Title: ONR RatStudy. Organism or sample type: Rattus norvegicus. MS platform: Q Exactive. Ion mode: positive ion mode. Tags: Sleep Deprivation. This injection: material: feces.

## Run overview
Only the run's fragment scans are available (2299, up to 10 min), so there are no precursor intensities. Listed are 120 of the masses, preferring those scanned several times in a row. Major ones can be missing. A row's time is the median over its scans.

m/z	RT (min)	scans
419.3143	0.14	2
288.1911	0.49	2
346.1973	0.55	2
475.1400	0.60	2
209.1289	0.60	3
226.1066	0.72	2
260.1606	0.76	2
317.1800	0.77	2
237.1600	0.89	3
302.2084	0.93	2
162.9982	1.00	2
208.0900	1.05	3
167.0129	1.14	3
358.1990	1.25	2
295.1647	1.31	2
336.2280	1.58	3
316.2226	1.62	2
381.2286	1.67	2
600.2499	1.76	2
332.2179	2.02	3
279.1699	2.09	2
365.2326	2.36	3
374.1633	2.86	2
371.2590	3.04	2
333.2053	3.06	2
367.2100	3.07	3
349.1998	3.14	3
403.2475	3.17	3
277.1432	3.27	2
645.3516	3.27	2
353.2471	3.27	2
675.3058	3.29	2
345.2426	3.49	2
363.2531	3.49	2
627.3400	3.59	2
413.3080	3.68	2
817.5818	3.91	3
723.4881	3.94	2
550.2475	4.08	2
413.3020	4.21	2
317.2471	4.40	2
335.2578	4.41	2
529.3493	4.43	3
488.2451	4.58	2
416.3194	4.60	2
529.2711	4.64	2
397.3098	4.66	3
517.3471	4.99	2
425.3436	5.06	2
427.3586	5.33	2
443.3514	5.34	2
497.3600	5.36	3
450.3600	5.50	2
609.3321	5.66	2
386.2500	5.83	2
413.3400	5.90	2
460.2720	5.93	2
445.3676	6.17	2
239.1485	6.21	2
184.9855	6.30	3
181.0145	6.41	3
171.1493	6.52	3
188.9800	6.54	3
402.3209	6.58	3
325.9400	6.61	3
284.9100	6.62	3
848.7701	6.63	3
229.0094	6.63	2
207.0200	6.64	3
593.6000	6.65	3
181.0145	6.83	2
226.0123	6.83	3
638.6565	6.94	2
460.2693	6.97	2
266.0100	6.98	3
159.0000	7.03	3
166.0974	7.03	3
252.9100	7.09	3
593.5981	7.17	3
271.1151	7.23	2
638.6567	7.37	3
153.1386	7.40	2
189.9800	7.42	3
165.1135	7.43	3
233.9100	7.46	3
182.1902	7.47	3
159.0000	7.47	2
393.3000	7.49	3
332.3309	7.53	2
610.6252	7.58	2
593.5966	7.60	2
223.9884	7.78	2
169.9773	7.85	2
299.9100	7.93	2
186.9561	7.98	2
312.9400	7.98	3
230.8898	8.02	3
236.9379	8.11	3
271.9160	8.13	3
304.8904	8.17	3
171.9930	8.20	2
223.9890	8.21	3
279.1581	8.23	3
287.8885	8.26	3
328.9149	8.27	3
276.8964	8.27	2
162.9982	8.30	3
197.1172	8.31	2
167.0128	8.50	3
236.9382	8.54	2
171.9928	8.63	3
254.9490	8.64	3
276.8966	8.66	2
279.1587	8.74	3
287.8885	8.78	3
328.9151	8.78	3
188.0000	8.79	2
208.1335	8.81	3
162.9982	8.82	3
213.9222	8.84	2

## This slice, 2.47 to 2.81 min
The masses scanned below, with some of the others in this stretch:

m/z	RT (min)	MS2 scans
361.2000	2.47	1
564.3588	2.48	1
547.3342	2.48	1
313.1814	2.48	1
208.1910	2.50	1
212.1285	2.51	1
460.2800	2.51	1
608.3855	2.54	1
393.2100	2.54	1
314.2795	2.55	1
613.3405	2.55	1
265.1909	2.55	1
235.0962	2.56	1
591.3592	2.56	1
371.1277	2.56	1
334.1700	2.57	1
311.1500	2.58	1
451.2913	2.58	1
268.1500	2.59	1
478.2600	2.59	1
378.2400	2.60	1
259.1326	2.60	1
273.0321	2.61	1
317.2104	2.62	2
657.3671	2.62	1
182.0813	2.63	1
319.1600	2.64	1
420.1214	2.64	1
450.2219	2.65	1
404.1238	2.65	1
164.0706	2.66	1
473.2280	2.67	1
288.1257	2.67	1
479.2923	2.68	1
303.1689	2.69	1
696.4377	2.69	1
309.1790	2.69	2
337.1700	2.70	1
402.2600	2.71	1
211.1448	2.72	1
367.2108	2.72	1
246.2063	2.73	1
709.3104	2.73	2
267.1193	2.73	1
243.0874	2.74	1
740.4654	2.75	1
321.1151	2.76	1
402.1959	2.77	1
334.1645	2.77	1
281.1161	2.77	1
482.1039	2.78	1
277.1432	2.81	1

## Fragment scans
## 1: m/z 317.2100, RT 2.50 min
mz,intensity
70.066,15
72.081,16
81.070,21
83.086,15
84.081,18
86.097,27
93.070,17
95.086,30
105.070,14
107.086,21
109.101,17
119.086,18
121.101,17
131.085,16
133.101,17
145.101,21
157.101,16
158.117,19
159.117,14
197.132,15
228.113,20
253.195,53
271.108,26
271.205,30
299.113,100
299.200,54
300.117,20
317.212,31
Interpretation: Losses from the precursor: H2O to 299.200, CH2O2 to 271.205, CH2O2 + H2O to 253.195. Low-mass fragments fit 159.117 C12H15+, 157.101 C12H13+, 145.101 C11H13+, 133.101 C10H13+, 131.085 C10H11+, 121.101 C9H13+, 119.086 C9H11+, 109.101 C8H13+, 107.086 C8H11+, 105.070 C8H9+, 95.086 C7H11+, 93.070 C7H9+, 86.097 C5H12N+, 84.081 C5H10N+, 83.086 C6H11+, 81.070 C6H9+, 72.081 C4H10N+, 70.066 C4H8N+. Commonly read as 86.097 (leucine or isoleucine immonium), 84.081 (lysine or pipecolate immonium), 70.066 (proline immonium), though other structures fit. No confident formula. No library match.

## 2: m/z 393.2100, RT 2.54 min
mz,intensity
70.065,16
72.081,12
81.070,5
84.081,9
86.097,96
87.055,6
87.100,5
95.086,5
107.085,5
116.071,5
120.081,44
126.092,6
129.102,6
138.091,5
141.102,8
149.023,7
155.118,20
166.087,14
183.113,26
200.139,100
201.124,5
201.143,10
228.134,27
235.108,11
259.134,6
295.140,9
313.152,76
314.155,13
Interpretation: Ion C19H29N4O5+, likely [M+H]+ of C19H28N4O5; structure open.
Structure candidates for C19H28N4O5 [M+H]+, most likely first:
  Asn-Leu-Phe, CC(C)CC(NC(=O)C(N)CC(N)=O)C(=O)NC(Cc1ccccc1)C(=O)O (12%)
  Asn-Ile-Phe, CCC(C)C(NC(=O)C(N)CC(N)=O)C(=O)NC(Cc1ccccc1)C(=O)O (3%)
  something else (85%)
Peak assignments:
  313.152: C13H21N4O5+ loss of C6H8
  295.140: C13H19N4O4+ loss of C6H10O
  259.134: C16H19O3+ loss of C3H10N4O2
  235.108: C12H15N2O3+ loss of C7H14N2O2
  228.134: C10H18N3O3+ loss of C9H11NO2
  201.124: C9H17N2O3+ loss of C10H12N2O2
  200.139: C9H18N3O2+ loss of C10H11NO3
  183.113: C9H15N2O2+
  166.087: C9H12NO2+
  155.118: C8H15N2O+
  149.023: C8H5O3+
  141.102: C7H13N2O+
  138.091: C8H12NO+
  129.102: C6H13N2O+
  126.092: C7H12NO+
  120.081: C8H10N+
  116.071: C5H10NO2+
  107.085: C8H11+
  95.086: C7H11+
  87.055: C3H7N2O+
  86.097: C5H12N+
  84.081: C5H10N+
  81.070: C6H9+
  72.081: C4H10N+
  70.065: C4H8N+

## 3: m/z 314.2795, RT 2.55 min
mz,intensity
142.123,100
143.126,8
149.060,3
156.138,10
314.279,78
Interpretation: Ion C17H36N3O2+, likely [M+H]+ of C17H35N3O2; structure open.
Peak assignments:
  314.279: C17H36N3O2+ precursor
  156.138: C9H18NO+ loss of C8H18N2O
  142.123: C8H16NO+ loss of C9H20N2O

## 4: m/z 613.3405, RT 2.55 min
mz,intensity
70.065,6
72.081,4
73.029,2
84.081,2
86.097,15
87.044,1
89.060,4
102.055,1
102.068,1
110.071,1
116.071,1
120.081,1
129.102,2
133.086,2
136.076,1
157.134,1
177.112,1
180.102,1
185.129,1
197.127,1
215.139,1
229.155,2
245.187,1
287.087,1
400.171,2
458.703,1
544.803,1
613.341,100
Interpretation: Low-mass fragments fit 157.134 C8H17N2O+, 129.102 C6H13N2O+, 120.081 C8H10N+, 116.071 C5H10NO2+, 102.055 C4H8NO2+, 89.060 C4H9O2+, 86.097 C5H12N+, 84.081 C5H10N+, 73.029 C3H5O2+, 72.081 C4H10N+, 70.065 C4H8N+. Commonly read as 89.060 (polyethylene glycol unit), 86.097 (leucine or isoleucine immonium), 70.065 (proline immonium), though other structures fit. No confident formula. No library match.

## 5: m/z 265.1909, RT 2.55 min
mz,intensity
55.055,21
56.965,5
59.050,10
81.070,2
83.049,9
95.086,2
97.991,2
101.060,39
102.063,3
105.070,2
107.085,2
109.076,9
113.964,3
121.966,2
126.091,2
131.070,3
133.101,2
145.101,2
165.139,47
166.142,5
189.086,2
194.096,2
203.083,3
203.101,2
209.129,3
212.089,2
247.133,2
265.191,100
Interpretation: Tentative composition C15H25N2O2+.
Peak assignments:
  265.191: C15H25N2O2+ precursor
  209.129: C11H17N2O2+ loss of C4H8
  165.139: C10H17N2+ loss of C5H8O2
  109.076: C6H9N2+ loss of C9H16O2
  101.060: C5H9O2+ loss of C10H16N2
  83.049: C5H7O+ loss of C10H18N2O
  59.050: C3H7O+
  55.055: C4H7+

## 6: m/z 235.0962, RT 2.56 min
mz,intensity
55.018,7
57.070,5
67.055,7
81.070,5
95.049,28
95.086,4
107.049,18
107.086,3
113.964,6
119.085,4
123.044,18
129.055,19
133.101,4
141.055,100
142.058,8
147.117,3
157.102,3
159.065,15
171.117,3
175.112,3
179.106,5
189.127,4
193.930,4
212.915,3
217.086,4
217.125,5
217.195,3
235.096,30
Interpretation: Ion formula C13H15O4+; adduct and structure open.
Peak assignments:
  235.096: C13H15O4+ precursor
  217.086: C13H13O3+ loss of H2O
  179.106: C11H15O2+ loss of C2O2
  159.065: C7H11O4+ loss of C6H4
  141.055: C7H9O3+ loss of C6H6O
  129.055: C6H9O3+ loss of C7H6O
  123.044: C7H7O2+ loss of C6H8O2
  107.049: C7H7O+ loss of C6H8O3
  95.086: C7H11+ loss of C6H4O4
  95.049: C6H7O+ loss of C7H8O3
  81.070: C6H9+ loss of C7H6O4
  67.055: C5H7+ loss of C8H8O4
  57.070: C4H9+ loss of C9H6O4
  55.018: C3H3O+ loss of C10H12O3

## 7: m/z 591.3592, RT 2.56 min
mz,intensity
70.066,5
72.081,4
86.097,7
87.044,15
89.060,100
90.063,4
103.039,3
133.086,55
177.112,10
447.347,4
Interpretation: [M+H]+ of C26H54O14. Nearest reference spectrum HO-PEG13-OH, OCCOCCOCCOCCOCCOCCOCCOCCOCCOCCOCCOCCOCCO; the fit is partial, so an isomer is as likely.
Peak assignments:
  177.112: C8H17O4+
  133.086: C6H13O3+
  89.060: C4H9O2+
  87.044: C4H7O2+

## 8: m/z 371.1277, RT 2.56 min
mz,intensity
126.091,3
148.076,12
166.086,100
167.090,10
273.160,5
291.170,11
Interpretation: Losses from the precursor: SO3 to 291.170. Candidate ion formulas, none certain: C16H23N2O6S+ 0.32. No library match.

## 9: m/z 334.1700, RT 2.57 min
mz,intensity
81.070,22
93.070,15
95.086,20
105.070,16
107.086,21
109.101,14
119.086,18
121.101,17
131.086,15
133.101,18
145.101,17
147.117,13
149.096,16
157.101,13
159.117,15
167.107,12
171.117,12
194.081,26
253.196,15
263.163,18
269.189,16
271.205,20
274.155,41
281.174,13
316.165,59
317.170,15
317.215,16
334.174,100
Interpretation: Low-mass fragments fit 171.117 C13H15+, 159.117 C12H15+, 157.101 C12H13+, 145.101 C11H13+, 133.101 C10H13+, 131.086 C10H11+, 121.101 C9H13+, 119.086 C9H11+, 109.101 C8H13+, 107.086 C8H11+, 105.070 C8H9+, 95.086 C7H11+, 93.070 C7H9+, 81.070 C6H9+. No confident formula. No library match.

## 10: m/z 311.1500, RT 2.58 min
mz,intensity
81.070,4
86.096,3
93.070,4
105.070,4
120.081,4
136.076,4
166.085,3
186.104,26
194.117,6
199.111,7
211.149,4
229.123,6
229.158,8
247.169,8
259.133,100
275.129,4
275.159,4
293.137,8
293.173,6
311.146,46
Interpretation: Tentative composition C16H23O6+. This scan alone may not settle the call.

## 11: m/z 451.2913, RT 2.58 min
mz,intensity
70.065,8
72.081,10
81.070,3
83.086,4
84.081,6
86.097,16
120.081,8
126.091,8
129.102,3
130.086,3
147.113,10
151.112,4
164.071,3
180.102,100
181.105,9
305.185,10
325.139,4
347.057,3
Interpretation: Low-mass fragments fit 147.113 C6H15N2O2+, 120.081 C8H10N+, 86.097 C5H12N+, 84.081 C5H10N+, 72.081 C4H10N+, 70.065 C4H8N+. Commonly read as 86.097 (leucine or isoleucine immonium), though other structures fit. Candidate ion formulas, none certain: C23H39N4O5+ 0.12. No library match.

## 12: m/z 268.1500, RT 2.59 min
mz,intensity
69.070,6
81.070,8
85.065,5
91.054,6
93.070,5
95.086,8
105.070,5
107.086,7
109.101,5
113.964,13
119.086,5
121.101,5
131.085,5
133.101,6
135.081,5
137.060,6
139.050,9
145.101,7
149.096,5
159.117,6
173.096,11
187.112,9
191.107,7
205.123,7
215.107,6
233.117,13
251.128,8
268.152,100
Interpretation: Tentative composition C12H23NNaO4+. Another ion of the same compound would help confirm this.
Peak assignments:
  268.152: C12H23NNaO4+ precursor
  191.107: C12H15O2+
  173.096: C12H13O+
  149.096: C10H13O+
  145.101: C11H13+
  137.060: C8H9O2+
  135.081: C9H11O+
  133.101: C10H13+
  131.085: C10H11+
  121.101: C9H13+
  119.086: C9H11+
  109.101: C8H13+ loss of C4H10NNaO4
  107.086: C8H11+
  105.070: C8H9+
  95.086: C7H11+ loss of C5H12NNaO4
  93.070: C7H9+
  91.054: C7H7+
  85.065: C5H9O+ loss of C7H14NNaO3
  81.070: C6H9+ loss of C6H14NNaO4
  69.070: C5H9+ loss of C7H14NNaO4

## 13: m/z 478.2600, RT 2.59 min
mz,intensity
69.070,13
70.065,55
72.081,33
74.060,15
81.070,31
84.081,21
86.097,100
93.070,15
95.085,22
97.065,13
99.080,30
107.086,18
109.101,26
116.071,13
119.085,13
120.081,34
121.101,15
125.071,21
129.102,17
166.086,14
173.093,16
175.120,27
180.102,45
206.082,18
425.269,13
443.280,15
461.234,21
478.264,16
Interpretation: Losses from the precursor: NH3 to 461.234. Low-mass fragments fit 121.101 C9H13+, 120.081 C8H10N+, 119.085 C9H11+, 116.071 C5H10NO2+, 109.101 C8H13+, 107.086 C8H11+, 95.085 C7H11+, 93.070 C7H9+, 86.097 C5H12N+, 84.081 C5H10N+, 81.070 C6H9+, 74.060 C3H8NO+, 72.081 C4H10N+, 70.065 C4H8N+, 69.070 C5H9+. Commonly read as 120.081 (phenylalanine immonium), 86.097 (leucine or isoleucine immonium), 84.081 (lysine or pipecolate immonium), though other structures fit. No confident formula. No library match.

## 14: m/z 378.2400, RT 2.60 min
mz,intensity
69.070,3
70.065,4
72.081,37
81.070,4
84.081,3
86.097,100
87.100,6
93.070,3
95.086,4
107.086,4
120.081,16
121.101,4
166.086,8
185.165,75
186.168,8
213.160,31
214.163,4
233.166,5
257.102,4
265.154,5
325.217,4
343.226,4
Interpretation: Ion C20H32N3O4+, likely [M+H]+ of C20H31N3O4; structure open.
Structure candidates for C20H31N3O4 [M+H]+, most likely first:
  Ile-Val-Phe, CCC(C)C(N)C(=O)NC(C(=O)NC(Cc1ccccc1)C(=O)O)C(C)C (44%)
  Leu-Val-Phe, CC(C)CC(N)C(=O)NC(C(=O)NC(Cc1ccccc1)C(=O)O)C(C)C (4%)
  Val-Ile-Phe, CCC(C)C(NC(=O)C(N)C(C)C)C(=O)NC(Cc1ccccc1)C(=O)O (3%)
  something else (49%)
Peak assignments:
  265.154: C14H21N2O3+ loss of C6H11NO
  233.166: C14H21N2O+ loss of C6H11NO3
  213.160: C11H21N2O2+ loss of C9H11NO2
  185.165: C10H21N2O+ loss of C10H11NO3
  166.086: C9H12NO2+
  120.081: C8H10N+
  86.097: C5H12N+
  72.081: C4H10N+
  70.065: C4H8N+

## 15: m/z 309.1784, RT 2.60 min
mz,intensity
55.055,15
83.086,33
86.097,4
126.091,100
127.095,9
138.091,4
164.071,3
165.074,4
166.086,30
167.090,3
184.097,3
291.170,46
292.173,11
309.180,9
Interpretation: Low-mass fragments fit 83.086 C6H11+, 55.055 C4H7+. Candidate ion formulas, none certain: C14H26N2NaO4+ 0.34. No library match.

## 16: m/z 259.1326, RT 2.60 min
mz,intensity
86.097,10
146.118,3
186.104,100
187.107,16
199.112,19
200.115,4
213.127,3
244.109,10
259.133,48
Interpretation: Ion C16H19O3+, likely [M+H]+ of C16H18O3; structure open.
Peak assignments:
  259.133: C16H19O3+ precursor
  244.109: C15H16O3+•
  199.112: C14H15O+ loss of C2H4O2
  186.104: C13H14O+•

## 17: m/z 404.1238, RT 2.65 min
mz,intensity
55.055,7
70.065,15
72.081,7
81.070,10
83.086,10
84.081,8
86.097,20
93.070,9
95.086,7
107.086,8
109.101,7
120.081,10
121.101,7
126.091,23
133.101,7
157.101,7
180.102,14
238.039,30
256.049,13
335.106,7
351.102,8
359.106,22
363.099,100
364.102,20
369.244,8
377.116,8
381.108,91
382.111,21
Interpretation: Tentative composition C22H18N3O5+.

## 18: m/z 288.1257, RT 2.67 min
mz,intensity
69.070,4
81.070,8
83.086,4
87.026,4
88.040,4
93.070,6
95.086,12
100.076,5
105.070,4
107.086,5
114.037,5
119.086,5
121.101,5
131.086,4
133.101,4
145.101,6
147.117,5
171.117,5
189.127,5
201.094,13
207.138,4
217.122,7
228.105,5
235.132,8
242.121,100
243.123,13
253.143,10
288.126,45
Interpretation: Ion formula C13H22NO4S+; adduct and structure open.
Peak assignments:
  288.126: C13H22NO4S+ precursor
  242.121: C12H20NO2S+ loss of CH2O2
  228.105: C11H18NO2S+ loss of C2H4O2
  201.094: C10H17O2S+ loss of C3H5NO2
  189.127: C13H17O+
  147.117: C11H15+ loss of C2H7NO4S
  145.101: C11H13+
  133.101: C10H13+ loss of C3H9NO4S
  131.086: C10H11+
  121.101: C9H13+ loss of C4H9NO4S
  119.086: C9H11+ loss of C4H11NO4S
  114.037: C5H8NS+ loss of C8H14O4
  107.086: C8H11+ loss of C5H11NO4S
  105.070: C8H9+ loss of C5H13NO4S
  100.076: C5H10NO+ loss of C8H12O3S
  95.086: C7H11+ loss of C6H11NO4S
  93.070: C7H9+ loss of C6H13NO4S
  88.040: C3H6NO2+
  87.026: C4H7S+
  81.070: C6H9+
  69.070: C5H9+

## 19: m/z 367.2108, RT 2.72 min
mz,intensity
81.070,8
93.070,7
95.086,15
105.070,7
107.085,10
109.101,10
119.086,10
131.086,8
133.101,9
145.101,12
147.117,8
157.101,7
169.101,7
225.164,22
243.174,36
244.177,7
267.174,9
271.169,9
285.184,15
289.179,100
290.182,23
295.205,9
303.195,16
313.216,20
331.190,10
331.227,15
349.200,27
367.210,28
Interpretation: Ion C20H31O6+, likely [M+H]+ of C20H30O6; structure open.
Peak assignments:
  367.210: C20H31O6+ precursor
  349.200: C20H29O5+ loss of H2O
  331.190: C20H27O4+ loss of 2 H2O
  303.195: C19H27O3+ loss of CH2O2 + H2O
  289.179: C18H25O3+ loss of C2H6O3
  285.184: C19H25O2+
  271.169: C18H23O2+
  267.174: C19H23O+
  243.174: C17H23O+ loss of C3H8O5
  225.164: C17H21+
  169.101: C13H13+
  157.101: C12H13+
  147.117: C11H15+
  145.101: C11H13+
  133.101: C10H13+
  131.086: C10H11+
  119.086: C9H11+
  109.101: C8H13+
  107.085: C8H11+
  105.070: C8H9+
  95.086: C7H11+
  93.070: C7H9+
  81.070: C6H9+

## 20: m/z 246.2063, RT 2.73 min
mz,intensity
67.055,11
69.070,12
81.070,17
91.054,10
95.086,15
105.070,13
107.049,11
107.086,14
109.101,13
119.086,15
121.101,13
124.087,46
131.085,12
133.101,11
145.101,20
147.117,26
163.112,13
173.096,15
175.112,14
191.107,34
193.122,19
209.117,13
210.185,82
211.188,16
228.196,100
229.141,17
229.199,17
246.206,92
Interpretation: Ion C13H28NO3+, likely [M+H]+ of C13H27NO3; structure open.
Peak assignments:
  246.206: C13H28NO3+ precursor
  228.196: C13H26NO2+ loss of H2O
  210.185: C13H24NO+ loss of 2 H2O
  147.117: C11H15+
  133.101: C10H13+
  131.085: C10H11+
  121.101: C9H13+
  119.086: C9H11+
  109.101: C8H13+
  107.086: C8H11+
  107.049: C7H7O+
  105.070: C8H9+
  95.086: C7H11+
  91.054: C7H7+
  81.070: C6H9+
  69.070: C5H9+ loss of C8H19NO3
  67.055: C5H7+

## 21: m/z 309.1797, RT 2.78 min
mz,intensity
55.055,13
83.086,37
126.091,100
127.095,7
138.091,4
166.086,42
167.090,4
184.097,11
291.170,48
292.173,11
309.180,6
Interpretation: Best formula C16H24N2O4 as [M+H]+; not identified further.
Peak assignments:
  309.180: C16H25N2O4+ precursor
  291.170: C16H23N2O3+ loss of H2O
  184.097: C9H14NO3+ loss of C7H11NO
  166.086: C9H12NO2+ loss of C7H13NO2
  138.091: C8H12NO+ loss of C8H13NO3
  126.091: C7H12NO+ loss of C9H13NO3
  83.086: C6H11+
  55.055: C4H7+

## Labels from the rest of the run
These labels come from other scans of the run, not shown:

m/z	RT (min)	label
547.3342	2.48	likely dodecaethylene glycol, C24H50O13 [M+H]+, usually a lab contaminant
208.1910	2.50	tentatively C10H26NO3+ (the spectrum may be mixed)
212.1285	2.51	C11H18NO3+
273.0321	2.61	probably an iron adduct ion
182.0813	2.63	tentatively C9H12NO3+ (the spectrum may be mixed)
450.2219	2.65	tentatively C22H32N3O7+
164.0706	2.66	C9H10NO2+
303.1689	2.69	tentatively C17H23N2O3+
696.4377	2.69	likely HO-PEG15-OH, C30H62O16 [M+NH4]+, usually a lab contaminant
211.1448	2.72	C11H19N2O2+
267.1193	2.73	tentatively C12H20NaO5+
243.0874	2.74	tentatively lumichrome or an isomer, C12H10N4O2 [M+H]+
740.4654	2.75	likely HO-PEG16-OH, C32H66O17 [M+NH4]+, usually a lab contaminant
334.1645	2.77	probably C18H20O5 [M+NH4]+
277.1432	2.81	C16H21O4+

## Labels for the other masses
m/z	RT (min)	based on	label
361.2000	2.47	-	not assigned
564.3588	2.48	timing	probably [M+NH4]+ of the molecule that gives 547.3342 (likely dodecaethylene glycol), usually a lab contaminant
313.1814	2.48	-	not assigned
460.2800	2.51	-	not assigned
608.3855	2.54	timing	probably [M+NH4]+ of the molecule that gives 591.3592 (tentatively HO-PEG13-OH or an isomer), usually a lab contaminant
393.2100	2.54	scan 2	probably C19H28N4O5 [M+H]+
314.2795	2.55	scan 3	probably C17H35N3O2 [M+H]+
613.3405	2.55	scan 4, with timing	probably [M+Na]+ of the molecule that gives 591.3592 (tentatively HO-PEG13-OH or an isomer), usually a lab contaminant
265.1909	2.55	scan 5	tentatively C15H25N2O2+
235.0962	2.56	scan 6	C13H15O4+
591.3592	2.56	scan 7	tentatively HO-PEG13-OH or an isomer, C26H54O14 [M+H]+, usually a lab contaminant
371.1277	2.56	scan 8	not assigned
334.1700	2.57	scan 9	not assigned
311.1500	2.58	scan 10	tentatively C16H23O6+
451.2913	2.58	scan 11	not assigned
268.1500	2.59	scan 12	tentatively C12H23NNaO4+
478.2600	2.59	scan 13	not assigned
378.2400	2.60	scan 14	probably C20H31N3O4 [M+H]+
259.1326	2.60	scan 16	probably C16H18O3 [M+H]+
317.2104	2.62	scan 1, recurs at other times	not assigned (perhaps background, or a peak's tail)
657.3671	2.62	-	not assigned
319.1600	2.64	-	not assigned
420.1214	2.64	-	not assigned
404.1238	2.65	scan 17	tentatively C22H18N3O5+
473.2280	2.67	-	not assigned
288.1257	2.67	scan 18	C13H22NO4S+
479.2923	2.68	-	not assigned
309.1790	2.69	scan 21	probably C16H24N2O4 [M+H]+
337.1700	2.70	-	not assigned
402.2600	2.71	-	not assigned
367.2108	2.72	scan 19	probably C20H30O6 [M+H]+
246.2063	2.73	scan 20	probably C13H27NO3 [M+H]+
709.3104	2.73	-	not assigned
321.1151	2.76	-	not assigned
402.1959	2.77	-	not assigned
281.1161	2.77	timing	probably [M+H-2H2O]+ of the molecule that gives 334.1645 (C18H20O5)
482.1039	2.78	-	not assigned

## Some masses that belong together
- At 2.48 min, 2 masses probably come from one molecule, likely dodecaethylene glycol (C24H50O13), usually a lab contaminant: 547.3342 [M+H]+ and 564.3588 [M+NH4]+.
- At 2.56 min, 3 masses probably come from one molecule, tentatively HO-PEG13-OH or an isomer (C26H54O14), usually a lab contaminant: 591.3592 [M+H]+, 613.3405 [M+Na]+ and 608.3855 [M+NH4]+.
- At 2.77 min, 2 masses probably come from one molecule, C18H20O5: 334.1645 [M+NH4]+ and 281.1161 [M+H-2H2O]+.